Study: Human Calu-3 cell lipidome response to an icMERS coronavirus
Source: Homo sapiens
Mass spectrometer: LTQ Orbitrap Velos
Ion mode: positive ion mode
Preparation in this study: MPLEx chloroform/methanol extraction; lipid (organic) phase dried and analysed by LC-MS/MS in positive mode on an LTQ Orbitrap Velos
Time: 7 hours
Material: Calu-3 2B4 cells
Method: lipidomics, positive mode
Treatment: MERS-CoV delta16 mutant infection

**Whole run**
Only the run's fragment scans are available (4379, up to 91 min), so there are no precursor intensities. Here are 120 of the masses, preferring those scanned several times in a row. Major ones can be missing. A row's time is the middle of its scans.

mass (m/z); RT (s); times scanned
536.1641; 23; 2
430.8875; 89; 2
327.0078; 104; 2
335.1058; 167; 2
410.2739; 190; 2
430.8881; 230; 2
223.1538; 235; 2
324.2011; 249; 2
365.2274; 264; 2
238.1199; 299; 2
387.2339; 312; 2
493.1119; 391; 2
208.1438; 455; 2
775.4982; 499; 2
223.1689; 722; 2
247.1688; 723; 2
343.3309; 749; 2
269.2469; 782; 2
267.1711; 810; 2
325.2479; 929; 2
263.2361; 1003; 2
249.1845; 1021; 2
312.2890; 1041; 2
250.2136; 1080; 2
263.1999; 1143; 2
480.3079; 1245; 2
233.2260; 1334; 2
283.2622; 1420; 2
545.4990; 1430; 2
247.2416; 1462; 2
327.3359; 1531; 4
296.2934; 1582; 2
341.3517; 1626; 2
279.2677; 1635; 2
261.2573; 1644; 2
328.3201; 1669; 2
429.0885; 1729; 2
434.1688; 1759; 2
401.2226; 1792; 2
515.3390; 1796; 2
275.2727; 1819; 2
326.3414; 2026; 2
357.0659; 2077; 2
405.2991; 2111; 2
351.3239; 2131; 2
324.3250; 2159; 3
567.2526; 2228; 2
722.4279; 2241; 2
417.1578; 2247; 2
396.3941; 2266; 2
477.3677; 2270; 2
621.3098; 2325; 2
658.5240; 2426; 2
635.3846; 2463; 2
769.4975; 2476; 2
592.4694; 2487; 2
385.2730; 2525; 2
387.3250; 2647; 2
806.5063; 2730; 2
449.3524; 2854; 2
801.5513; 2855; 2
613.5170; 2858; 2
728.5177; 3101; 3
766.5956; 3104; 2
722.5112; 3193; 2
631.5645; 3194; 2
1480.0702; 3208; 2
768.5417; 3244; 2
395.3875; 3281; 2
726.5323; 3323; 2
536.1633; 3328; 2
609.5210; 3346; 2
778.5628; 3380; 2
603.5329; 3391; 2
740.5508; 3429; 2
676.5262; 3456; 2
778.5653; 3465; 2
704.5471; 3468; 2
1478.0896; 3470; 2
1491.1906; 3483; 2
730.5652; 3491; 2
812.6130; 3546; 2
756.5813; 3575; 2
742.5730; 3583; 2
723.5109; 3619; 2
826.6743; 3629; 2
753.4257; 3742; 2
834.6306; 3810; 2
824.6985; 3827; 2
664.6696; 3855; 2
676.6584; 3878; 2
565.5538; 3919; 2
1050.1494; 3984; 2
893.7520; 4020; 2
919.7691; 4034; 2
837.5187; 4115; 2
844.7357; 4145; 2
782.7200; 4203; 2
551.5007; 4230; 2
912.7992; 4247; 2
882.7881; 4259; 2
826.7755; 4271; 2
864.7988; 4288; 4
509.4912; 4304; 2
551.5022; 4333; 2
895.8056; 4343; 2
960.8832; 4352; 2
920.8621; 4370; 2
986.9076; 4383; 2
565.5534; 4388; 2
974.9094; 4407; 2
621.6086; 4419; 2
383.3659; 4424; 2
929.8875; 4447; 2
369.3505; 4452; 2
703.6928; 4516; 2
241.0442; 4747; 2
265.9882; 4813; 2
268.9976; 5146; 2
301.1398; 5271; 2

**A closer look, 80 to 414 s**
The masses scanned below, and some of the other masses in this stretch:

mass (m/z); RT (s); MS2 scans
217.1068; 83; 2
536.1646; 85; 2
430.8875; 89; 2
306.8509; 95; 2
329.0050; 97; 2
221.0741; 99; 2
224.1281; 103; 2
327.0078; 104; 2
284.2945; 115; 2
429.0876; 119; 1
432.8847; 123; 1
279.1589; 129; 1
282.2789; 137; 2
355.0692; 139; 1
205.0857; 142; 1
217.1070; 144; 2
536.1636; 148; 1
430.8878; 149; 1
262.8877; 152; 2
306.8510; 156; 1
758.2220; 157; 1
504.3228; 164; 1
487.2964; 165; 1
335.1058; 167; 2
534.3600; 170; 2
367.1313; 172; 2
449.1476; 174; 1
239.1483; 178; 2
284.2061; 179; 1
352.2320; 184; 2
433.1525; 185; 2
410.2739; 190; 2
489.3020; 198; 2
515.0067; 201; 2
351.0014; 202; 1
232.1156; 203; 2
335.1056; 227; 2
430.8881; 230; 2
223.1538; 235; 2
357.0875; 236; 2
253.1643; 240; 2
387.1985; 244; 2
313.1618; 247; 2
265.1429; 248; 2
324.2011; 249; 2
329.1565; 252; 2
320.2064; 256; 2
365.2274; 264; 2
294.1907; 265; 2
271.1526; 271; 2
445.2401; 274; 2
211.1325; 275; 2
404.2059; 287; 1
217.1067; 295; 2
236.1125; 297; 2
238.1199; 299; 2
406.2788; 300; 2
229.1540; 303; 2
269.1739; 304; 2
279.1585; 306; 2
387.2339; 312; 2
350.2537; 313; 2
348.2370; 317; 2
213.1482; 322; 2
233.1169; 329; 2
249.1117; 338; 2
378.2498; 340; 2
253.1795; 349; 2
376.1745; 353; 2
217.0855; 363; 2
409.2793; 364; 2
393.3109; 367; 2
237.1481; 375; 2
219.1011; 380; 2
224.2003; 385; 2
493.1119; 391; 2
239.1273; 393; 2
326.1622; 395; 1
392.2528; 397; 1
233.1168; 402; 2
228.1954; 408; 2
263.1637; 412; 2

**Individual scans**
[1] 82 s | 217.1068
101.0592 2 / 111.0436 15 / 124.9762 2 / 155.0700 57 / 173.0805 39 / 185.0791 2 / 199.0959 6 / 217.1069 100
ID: Ion C10H17O5+; neutral C10H16O5, RDBE 3; structure open.
Fragment ions:
101.0592 C5H9O2+
111.0436 C6H7O2+
155.0700 C8H11O3+ (C2H6O2 lost)
173.0805 C8H13O4+ (C2H4O lost)
199.0959 C10H15O4+ (H2O lost)
217.1069 C10H17O5+ precursor

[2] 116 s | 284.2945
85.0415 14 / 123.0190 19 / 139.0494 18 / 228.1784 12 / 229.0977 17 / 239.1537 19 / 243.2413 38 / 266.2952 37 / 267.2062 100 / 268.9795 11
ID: Ion formula probably C18H38NO+.

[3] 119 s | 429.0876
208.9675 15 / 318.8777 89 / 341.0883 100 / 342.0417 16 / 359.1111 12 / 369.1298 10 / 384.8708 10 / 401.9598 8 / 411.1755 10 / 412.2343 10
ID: Likely siloxane background ion. A better scan would help confirm this.

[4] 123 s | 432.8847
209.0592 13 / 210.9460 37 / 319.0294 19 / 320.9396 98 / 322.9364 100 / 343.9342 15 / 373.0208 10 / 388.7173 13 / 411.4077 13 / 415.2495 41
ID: Likely inorganic or metal-containing ion. A better scan would help confirm this.

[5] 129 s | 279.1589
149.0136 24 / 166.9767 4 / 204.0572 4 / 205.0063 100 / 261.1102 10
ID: Ion formula probably C16H23O4+. A better scan would help confirm this. Much of the strong signal is not assigned to this ion.

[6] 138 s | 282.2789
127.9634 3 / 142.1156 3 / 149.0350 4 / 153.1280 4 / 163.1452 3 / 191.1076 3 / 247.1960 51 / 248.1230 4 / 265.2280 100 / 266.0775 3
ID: The ion is C18H36NO+. A better scan would help confirm this. Much of the strong signal is not assigned to this ion.

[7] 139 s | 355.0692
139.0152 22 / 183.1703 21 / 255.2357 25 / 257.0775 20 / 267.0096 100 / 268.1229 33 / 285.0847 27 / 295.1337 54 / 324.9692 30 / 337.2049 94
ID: Likely siloxane background ion. A better scan would help confirm this.

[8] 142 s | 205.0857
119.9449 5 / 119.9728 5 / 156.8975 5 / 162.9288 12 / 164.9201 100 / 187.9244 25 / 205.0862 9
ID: Likely inorganic or metal-containing ion.

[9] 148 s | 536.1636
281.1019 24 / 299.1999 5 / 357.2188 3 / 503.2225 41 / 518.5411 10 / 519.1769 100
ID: Likely siloxane background ion. A better scan would help confirm this.

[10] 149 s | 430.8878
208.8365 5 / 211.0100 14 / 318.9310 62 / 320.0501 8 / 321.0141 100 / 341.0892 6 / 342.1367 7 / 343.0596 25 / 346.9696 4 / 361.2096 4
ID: Likely inorganic or metal-containing ion. A better scan would help confirm this.

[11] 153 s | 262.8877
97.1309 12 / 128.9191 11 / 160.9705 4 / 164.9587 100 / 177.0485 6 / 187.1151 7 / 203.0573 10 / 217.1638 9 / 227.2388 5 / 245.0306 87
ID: Likely inorganic or metal-containing ion. A better scan would help confirm this.

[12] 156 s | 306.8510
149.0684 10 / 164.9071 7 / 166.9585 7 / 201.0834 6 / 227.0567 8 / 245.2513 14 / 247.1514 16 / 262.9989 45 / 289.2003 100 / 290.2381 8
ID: Likely inorganic or metal-containing ion. A better scan would help confirm this.

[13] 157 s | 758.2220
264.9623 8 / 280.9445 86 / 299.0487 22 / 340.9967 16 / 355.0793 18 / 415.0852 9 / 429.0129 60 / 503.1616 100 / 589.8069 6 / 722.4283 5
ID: Likely siloxane background ion. A better scan would help confirm this.

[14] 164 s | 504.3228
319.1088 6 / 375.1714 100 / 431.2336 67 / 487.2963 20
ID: Ion formula probably C29H47NO4P+.
Fragment ions:
319.1088 C17H20O4P+
375.1714 C21H28O4P+
431.2336 C25H36O4P+ (C4H11N lost)
487.2963 C29H44O4P+ (NH3 lost)
Possible structures for C29H43O4P [M+NH4]+ (probability):
CC(C)(C)c1cc2c(c(C(C)(C)C)c1)OP(=O)(O)Oc1c(cc(C(C)(C)C)cc1C(C)(C)C)C2 0.47
none of these 0.53

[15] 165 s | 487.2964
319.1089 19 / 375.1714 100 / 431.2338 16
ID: Tentatively CC(C)(C)c1cc2c(c(C(C)(C)C)c1)OP(=O)(O)Oc1c(cc(C(C)(C)C)cc1C(C)(C)C)C2 (C29H43O4P, [M+H]+).
Fragment ions:
319.1089 C17H20O4P+
375.1714 C21H28O4P+
431.2338 C25H36O4P+ (C4H8 lost)
Possible structures for C29H43O4P [M+H]+ (probability):
CC(C)(C)c1cc2c(c(C(C)(C)C)c1)OP(=O)(O)Oc1c(cc(C(C)(C)C)cc1C(C)(C)C)C2 0.54
CC(C)(C)c1ccc2c(C(C)(C)C)c1Cc1c(C(C)(C)C)ccc(c1C(C)(C)C)OP(=O)(O)O2 0.04
COP1(=O)Oc2c(cc(C(C)(C)C)cc2C(C)(C)C)-c2cc(C(C)(C)C)cc(C(C)(C)C)c2O1 0.04
CC(C)(C)c1cc2c(c(C(C)(C)C)c1)Cc1c(cc(C(C)(C)C)cc1C(C)(C)C)OP(=O)(O)O2 0.04
none of these 0.34

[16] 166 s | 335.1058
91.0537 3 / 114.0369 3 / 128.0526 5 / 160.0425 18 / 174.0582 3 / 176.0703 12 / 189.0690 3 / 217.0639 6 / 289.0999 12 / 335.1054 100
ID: C16H18N2O4S, [M+H]+: Penicillin G or an isomer (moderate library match). N12C(=O)C(N=C(O)Cc3ccccc3)C1SC(C)(C)C2C(=O)O.
Fragment ions:
91.0537 C7H7+
114.0369 C5H8NS+
128.0526 C6H10NS+
160.0425 C6H10NO2S+
174.0582 C7H12NO2S+
176.0703 C10H10NO2+
217.0639 C8H13N2O3S+
289.0999 C15H17N2O2S+ (CH2O2 lost)
335.1054 C16H19N2O4S+ precursor

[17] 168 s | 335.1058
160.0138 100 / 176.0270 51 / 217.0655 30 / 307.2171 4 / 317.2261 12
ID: The ion is C16H19N2O4S+. A better scan would help confirm this.

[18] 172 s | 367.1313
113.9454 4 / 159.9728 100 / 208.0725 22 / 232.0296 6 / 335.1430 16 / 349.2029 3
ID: The ion is C17H23N2O5S+. A better scan would help confirm this. Much of the strong signal is not assigned to this ion.

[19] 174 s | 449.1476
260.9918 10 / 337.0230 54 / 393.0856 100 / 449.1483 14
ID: Ion formula probably C19H31O8P2+. A better scan would help confirm this.
Fragment ions:
260.9918 C5H11O8P2+
337.0230 C11H15O8P2+
393.0856 C15H23O8P2+ (C4H8 lost)
449.1483 C19H31O8P2+ precursor
Possible structures for C19H30O8P2 [M+H]+ (probability):
CC(C)(C)c1ccc(OP2(=O)OCC3(COP(=O)(O)OC3)CO2)c(C(C)(C)C)c1 0.32
none of these 0.68

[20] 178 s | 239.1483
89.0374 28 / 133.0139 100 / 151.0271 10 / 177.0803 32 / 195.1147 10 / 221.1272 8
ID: The ion is C10H23O6+. A better scan would help confirm this. Much of the strong signal is not assigned to this ion.

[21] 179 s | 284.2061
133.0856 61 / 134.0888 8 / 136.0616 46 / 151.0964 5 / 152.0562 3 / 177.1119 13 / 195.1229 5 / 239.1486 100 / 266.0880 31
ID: Ion formula probably C12H30NO6+.
Fragment ions:
133.0856 C6H13O3+
151.0964 C6H15O4+
195.1229 C8H19O5+ (C4H11NO lost)
239.1486 C10H23O6+ (C2H7N lost)

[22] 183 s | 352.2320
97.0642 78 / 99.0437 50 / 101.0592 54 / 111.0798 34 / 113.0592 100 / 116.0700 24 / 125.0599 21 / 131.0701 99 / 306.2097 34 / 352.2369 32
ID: The ion is C16H34NO7+.
Fragment ions:
97.0642 C6H9O+
99.0437 C5H7O2+
101.0592 C5H9O2+
111.0798 C7H11O+
113.0592 C6H9O2+
125.0599 C7H9O2+
131.0701 C6H11O3+

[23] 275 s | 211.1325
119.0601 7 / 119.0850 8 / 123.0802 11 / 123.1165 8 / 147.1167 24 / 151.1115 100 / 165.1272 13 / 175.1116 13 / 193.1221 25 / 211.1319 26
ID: Likely formula C12H18O3 ([M+H]+, ion C12H19O3+). Class: Lactones.
Fragment ions:
119.0850 C9H11+ (C3H8O3 lost)
123.0802 C8H11O+ (C4H8O2 lost)
123.1165 C9H15+ (C3H4O3 lost)
147.1167 C11H15+ (CH2O2 + H2O lost)
151.1115 C10H15O+ (C2H4O2 lost)
165.1272 C11H17O+ (CH2O2 lost)
175.1116 C12H15O+ (2 H2O lost)
193.1221 C12H17O2+ (H2O lost)
211.1319 C12H19O3+ precursor
Possible structures for C12H18O3 [M+H]+ (probability):
Jasmonic acid, CCC=CCC1C(=O)CCC1CC(=O)O 0.24
9-ethyl-6,12-dioxatricyclo[7.2.1.01,7]dodecan-5-one, CCC12CCC3(CCCC(=O)OC3C1)O2 0.09
4a,7,7-trimethyl-4,6,8,8a-tetrahydro-3H-chromene-2,5-dione, CC1(C)CC(=O)C2(C)CCC(=O)OC2C1 0.04
2,5'-dimethyl-5'-vinylhexahydro-2,2'-bifuran-5(2h)-one, C=CC1(C)CCC(C2(C)CCC(=O)O2)O1 0.03
none of these 0.60

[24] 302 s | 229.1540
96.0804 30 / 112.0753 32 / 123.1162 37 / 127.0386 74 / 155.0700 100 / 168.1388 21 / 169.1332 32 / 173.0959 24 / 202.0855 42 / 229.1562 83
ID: The ion is C11H21N2O3+.
Fragment ions:
96.0804 C6H10N+
112.0753 C6H10NO+
123.1162 C9H15+
127.0386 C6H7O3+
155.0700 C8H11O3+ (C3H10N2 lost)
168.1388 C10H18NO+ (CH3NO2 lost)
169.1332 C9H17N2O+ (C2H4O2 lost)
229.1562 C11H21N2O3+ precursor

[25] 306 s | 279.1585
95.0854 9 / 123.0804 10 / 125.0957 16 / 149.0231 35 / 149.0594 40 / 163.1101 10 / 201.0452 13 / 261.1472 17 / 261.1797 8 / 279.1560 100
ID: The ion is C16H23O4+.
Fragment ions:
95.0854 C7H11+
123.0804 C8H11O+
125.0957 C8H13O+
149.0231 C8H5O3+
149.0594 C9H9O2+
261.1472 C16H21O3+ (H2O lost)
279.1560 C16H23O4+ precursor

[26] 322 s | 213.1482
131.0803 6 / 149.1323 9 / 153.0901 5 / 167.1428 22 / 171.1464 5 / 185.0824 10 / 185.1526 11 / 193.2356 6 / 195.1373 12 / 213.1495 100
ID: The ion is C12H21O3+.
Fragment ions:
149.1323 C11H17+ (CH2O2 + H2O lost)
153.0901 C9H13O2+ (C3H8O lost)
167.1428 C11H19O+ (CH2O2 lost)
185.1526 C11H21O2+ (CO lost)
195.1373 C12H19O2+ (H2O lost)
213.1495 C12H21O3+ precursor
Possible structures for C12H20O3 [M+H]+ (probability):
CC(C)C1CCC(C)(CCC(=O)O)C1=O 0.09
C=C(C)C1(CC(C)C)CC(CO)OC1=O 0.03
none of these 0.88

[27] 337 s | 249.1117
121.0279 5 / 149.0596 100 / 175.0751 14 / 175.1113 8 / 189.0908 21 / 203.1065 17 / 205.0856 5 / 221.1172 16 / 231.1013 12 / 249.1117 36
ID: The ion is C14H17O4+.
Fragment ions:
121.0279 C7H5O2+
149.0596 C9H9O2+
175.0751 C11H11O2+ (C3H6O2 lost)
175.1113 C12H15O+ (C2H2O3 lost)
189.0908 C12H13O2+ (C2H4O2 lost)
203.1065 C13H15O2+ (CH2O2 lost)
205.0856 C12H13O3+ (C2H4O lost)
221.1172 C13H17O3+ (CO lost)
231.1013 C14H15O3+ (H2O lost)
249.1117 C14H17O4+ precursor

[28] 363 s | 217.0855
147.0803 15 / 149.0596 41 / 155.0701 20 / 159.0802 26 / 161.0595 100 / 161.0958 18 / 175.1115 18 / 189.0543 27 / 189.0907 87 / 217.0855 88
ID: The ion is C13H13O3+.
Fragment ions:
147.0803 C10H11O+ (C3H2O2 lost)
149.0596 C9H9O2+ (C4H4O lost)
159.0802 C11H11O+ (C2H2O2 lost)
161.0595 C10H9O2+ (C3H4O lost)
161.0958 C11H13O+ (C2O2 lost)
189.0543 C11H9O3+ (C2H4 lost)
189.0907 C12H13O2+ (CO lost)
217.0855 C13H13O3+ precursor

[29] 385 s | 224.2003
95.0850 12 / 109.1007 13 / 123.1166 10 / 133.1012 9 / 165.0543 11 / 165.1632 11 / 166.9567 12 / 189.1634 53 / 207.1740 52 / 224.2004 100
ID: The ion is C14H26NO+.
Fragment ions:
95.0850 C7H11+
109.1007 C8H13+
123.1166 C9H15+
165.1632 C12H21+ (C2H5NO lost)
189.1634 C14H21+ (H2O + NH3 lost)
207.1740 C14H23O+ (NH3 lost)
224.2004 C14H26NO+ precursor

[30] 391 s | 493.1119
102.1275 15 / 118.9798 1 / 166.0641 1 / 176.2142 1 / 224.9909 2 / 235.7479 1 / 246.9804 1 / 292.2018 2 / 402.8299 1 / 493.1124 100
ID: Ion C18H19FN8O6P+; neutral C18H18FN8O6P, RDBE 14; structure open.

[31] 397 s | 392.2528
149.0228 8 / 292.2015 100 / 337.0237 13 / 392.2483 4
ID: Ion formula probably C21H34N3O4+.
Fragment ions:
149.0228 C8H5O3+
292.2015 C16H26N3O2+

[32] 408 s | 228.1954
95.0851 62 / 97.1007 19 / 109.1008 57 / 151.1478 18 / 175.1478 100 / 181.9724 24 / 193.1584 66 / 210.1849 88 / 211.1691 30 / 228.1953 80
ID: The ion is C13H26NO2+.
Fragment ions:
95.0851 C7H11+
97.1007 C7H13+
109.1008 C8H13+
151.1478 C11H19+ (C2H7NO2 lost)
175.1478 C13H19+ (2 H2O + NH3 lost)
193.1584 C13H21O+ (H2O + NH3 lost)
210.1849 C13H24NO+ (H2O lost)
211.1691 C13H23O2+ (NH3 lost)
228.1953 C13H26NO2+ precursor

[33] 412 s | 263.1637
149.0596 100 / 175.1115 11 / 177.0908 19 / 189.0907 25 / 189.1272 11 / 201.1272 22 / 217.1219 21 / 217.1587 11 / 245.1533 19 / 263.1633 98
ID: Likely formula C16H22O3 ([M+H]+, ion C16H23O3+).
Fragment ions:
149.0596 C9H9O2+
175.1115 C12H15O+ (C4H8O2 lost)
177.0908 C11H13O2+ (C5H10O lost)
189.0907 C12H13O2+ (C4H10O lost)
189.1272 C13H17O+ (C3H6O2 lost)
201.1272 C14H17O+ (C2H6O2 lost)
217.1219 C14H17O2+ (C2H6O lost)
217.1587 C15H21O+ (CH2O2 lost)
245.1533 C16H21O2+ (H2O lost)
263.1633 C16H23O3+ precursor

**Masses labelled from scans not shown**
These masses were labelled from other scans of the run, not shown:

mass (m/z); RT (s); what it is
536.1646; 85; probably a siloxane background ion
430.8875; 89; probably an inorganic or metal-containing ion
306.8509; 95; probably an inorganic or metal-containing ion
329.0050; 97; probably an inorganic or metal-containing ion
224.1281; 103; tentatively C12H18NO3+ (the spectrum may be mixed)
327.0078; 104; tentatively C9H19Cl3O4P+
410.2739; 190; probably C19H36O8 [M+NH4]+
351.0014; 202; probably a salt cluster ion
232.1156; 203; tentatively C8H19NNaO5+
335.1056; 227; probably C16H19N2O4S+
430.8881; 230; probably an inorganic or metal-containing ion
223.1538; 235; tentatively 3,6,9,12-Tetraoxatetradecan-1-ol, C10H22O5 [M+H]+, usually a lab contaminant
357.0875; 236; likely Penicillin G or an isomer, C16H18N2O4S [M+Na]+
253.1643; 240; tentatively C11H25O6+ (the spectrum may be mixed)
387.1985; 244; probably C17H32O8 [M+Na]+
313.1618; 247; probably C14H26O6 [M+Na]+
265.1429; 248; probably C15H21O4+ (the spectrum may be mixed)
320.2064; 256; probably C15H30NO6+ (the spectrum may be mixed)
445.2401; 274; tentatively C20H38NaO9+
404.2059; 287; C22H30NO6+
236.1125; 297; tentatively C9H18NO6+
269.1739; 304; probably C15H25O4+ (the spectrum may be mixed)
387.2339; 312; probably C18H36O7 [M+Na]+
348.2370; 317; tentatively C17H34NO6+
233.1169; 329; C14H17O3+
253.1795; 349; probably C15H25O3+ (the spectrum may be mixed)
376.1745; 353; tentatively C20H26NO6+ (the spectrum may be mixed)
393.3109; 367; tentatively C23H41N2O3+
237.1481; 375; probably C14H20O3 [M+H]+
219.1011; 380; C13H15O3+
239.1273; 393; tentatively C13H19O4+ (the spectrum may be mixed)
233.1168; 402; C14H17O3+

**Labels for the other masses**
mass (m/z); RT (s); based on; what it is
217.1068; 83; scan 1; C10H17O5+
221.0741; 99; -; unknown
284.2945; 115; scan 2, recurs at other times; tentatively C18H38NO+ (perhaps background, or a peak's tail)
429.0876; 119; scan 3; probably a siloxane background ion
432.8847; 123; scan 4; probably an inorganic or metal-containing ion
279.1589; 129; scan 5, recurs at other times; tentatively C16H23O4+ (the spectrum may be mixed) (perhaps background, or a peak's tail)
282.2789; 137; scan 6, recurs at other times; probably C18H36NO+ (the spectrum may be mixed) (perhaps background, or a peak's tail)
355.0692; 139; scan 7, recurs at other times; probably a siloxane background ion (perhaps background, or a peak's tail)
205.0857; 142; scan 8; probably an inorganic or metal-containing ion
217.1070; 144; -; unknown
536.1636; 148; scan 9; probably a siloxane background ion
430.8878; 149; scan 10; probably an inorganic or metal-containing ion
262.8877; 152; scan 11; probably an inorganic or metal-containing ion
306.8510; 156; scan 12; probably an inorganic or metal-containing ion
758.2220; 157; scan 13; probably a siloxane background ion
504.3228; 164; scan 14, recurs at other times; tentatively C29H47NO4P+ (perhaps background, or a peak's tail)
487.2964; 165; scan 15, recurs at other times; tentatively CC(C)(C)c1cc2c(c(C(C)(C)C)c1)OP(=O)(O)Oc1c(cc(C(C)(C)C)cc1C(C)(C)C)C2, C29H43O4P [M+H]+, usually a lab contaminant (perhaps background, or a peak's tail)
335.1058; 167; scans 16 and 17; tentatively Penicillin G or an isomer, C16H18N2O4S [M+H]+
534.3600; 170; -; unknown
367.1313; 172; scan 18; probably C17H23N2O5S+ (the spectrum may be mixed)
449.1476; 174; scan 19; tentatively C19H31O8P2+
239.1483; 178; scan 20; probably C10H23O6+ (the spectrum may be mixed)
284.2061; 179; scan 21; tentatively C12H30NO6+
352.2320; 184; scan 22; C16H34NO7+
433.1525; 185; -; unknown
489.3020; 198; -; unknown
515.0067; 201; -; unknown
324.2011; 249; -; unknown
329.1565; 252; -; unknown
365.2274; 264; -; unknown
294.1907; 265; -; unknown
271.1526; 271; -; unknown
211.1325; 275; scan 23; probably C12H18O3 [M+H]+
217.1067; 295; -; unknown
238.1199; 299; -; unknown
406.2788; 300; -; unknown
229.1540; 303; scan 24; C11H21N2O3+
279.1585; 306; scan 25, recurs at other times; C16H23O4+ (perhaps background, or a peak's tail)
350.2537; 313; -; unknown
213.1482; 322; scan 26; C12H21O3+
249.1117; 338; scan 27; C14H17O4+
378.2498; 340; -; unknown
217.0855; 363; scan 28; C13H13O3+
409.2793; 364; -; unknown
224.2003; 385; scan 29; C14H26NO+
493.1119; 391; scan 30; C18H19FN8O6P+
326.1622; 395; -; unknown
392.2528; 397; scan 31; tentatively C21H34N3O4+
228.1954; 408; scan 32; C13H26NO2+
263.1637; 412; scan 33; probably C16H22O3 [M+H]+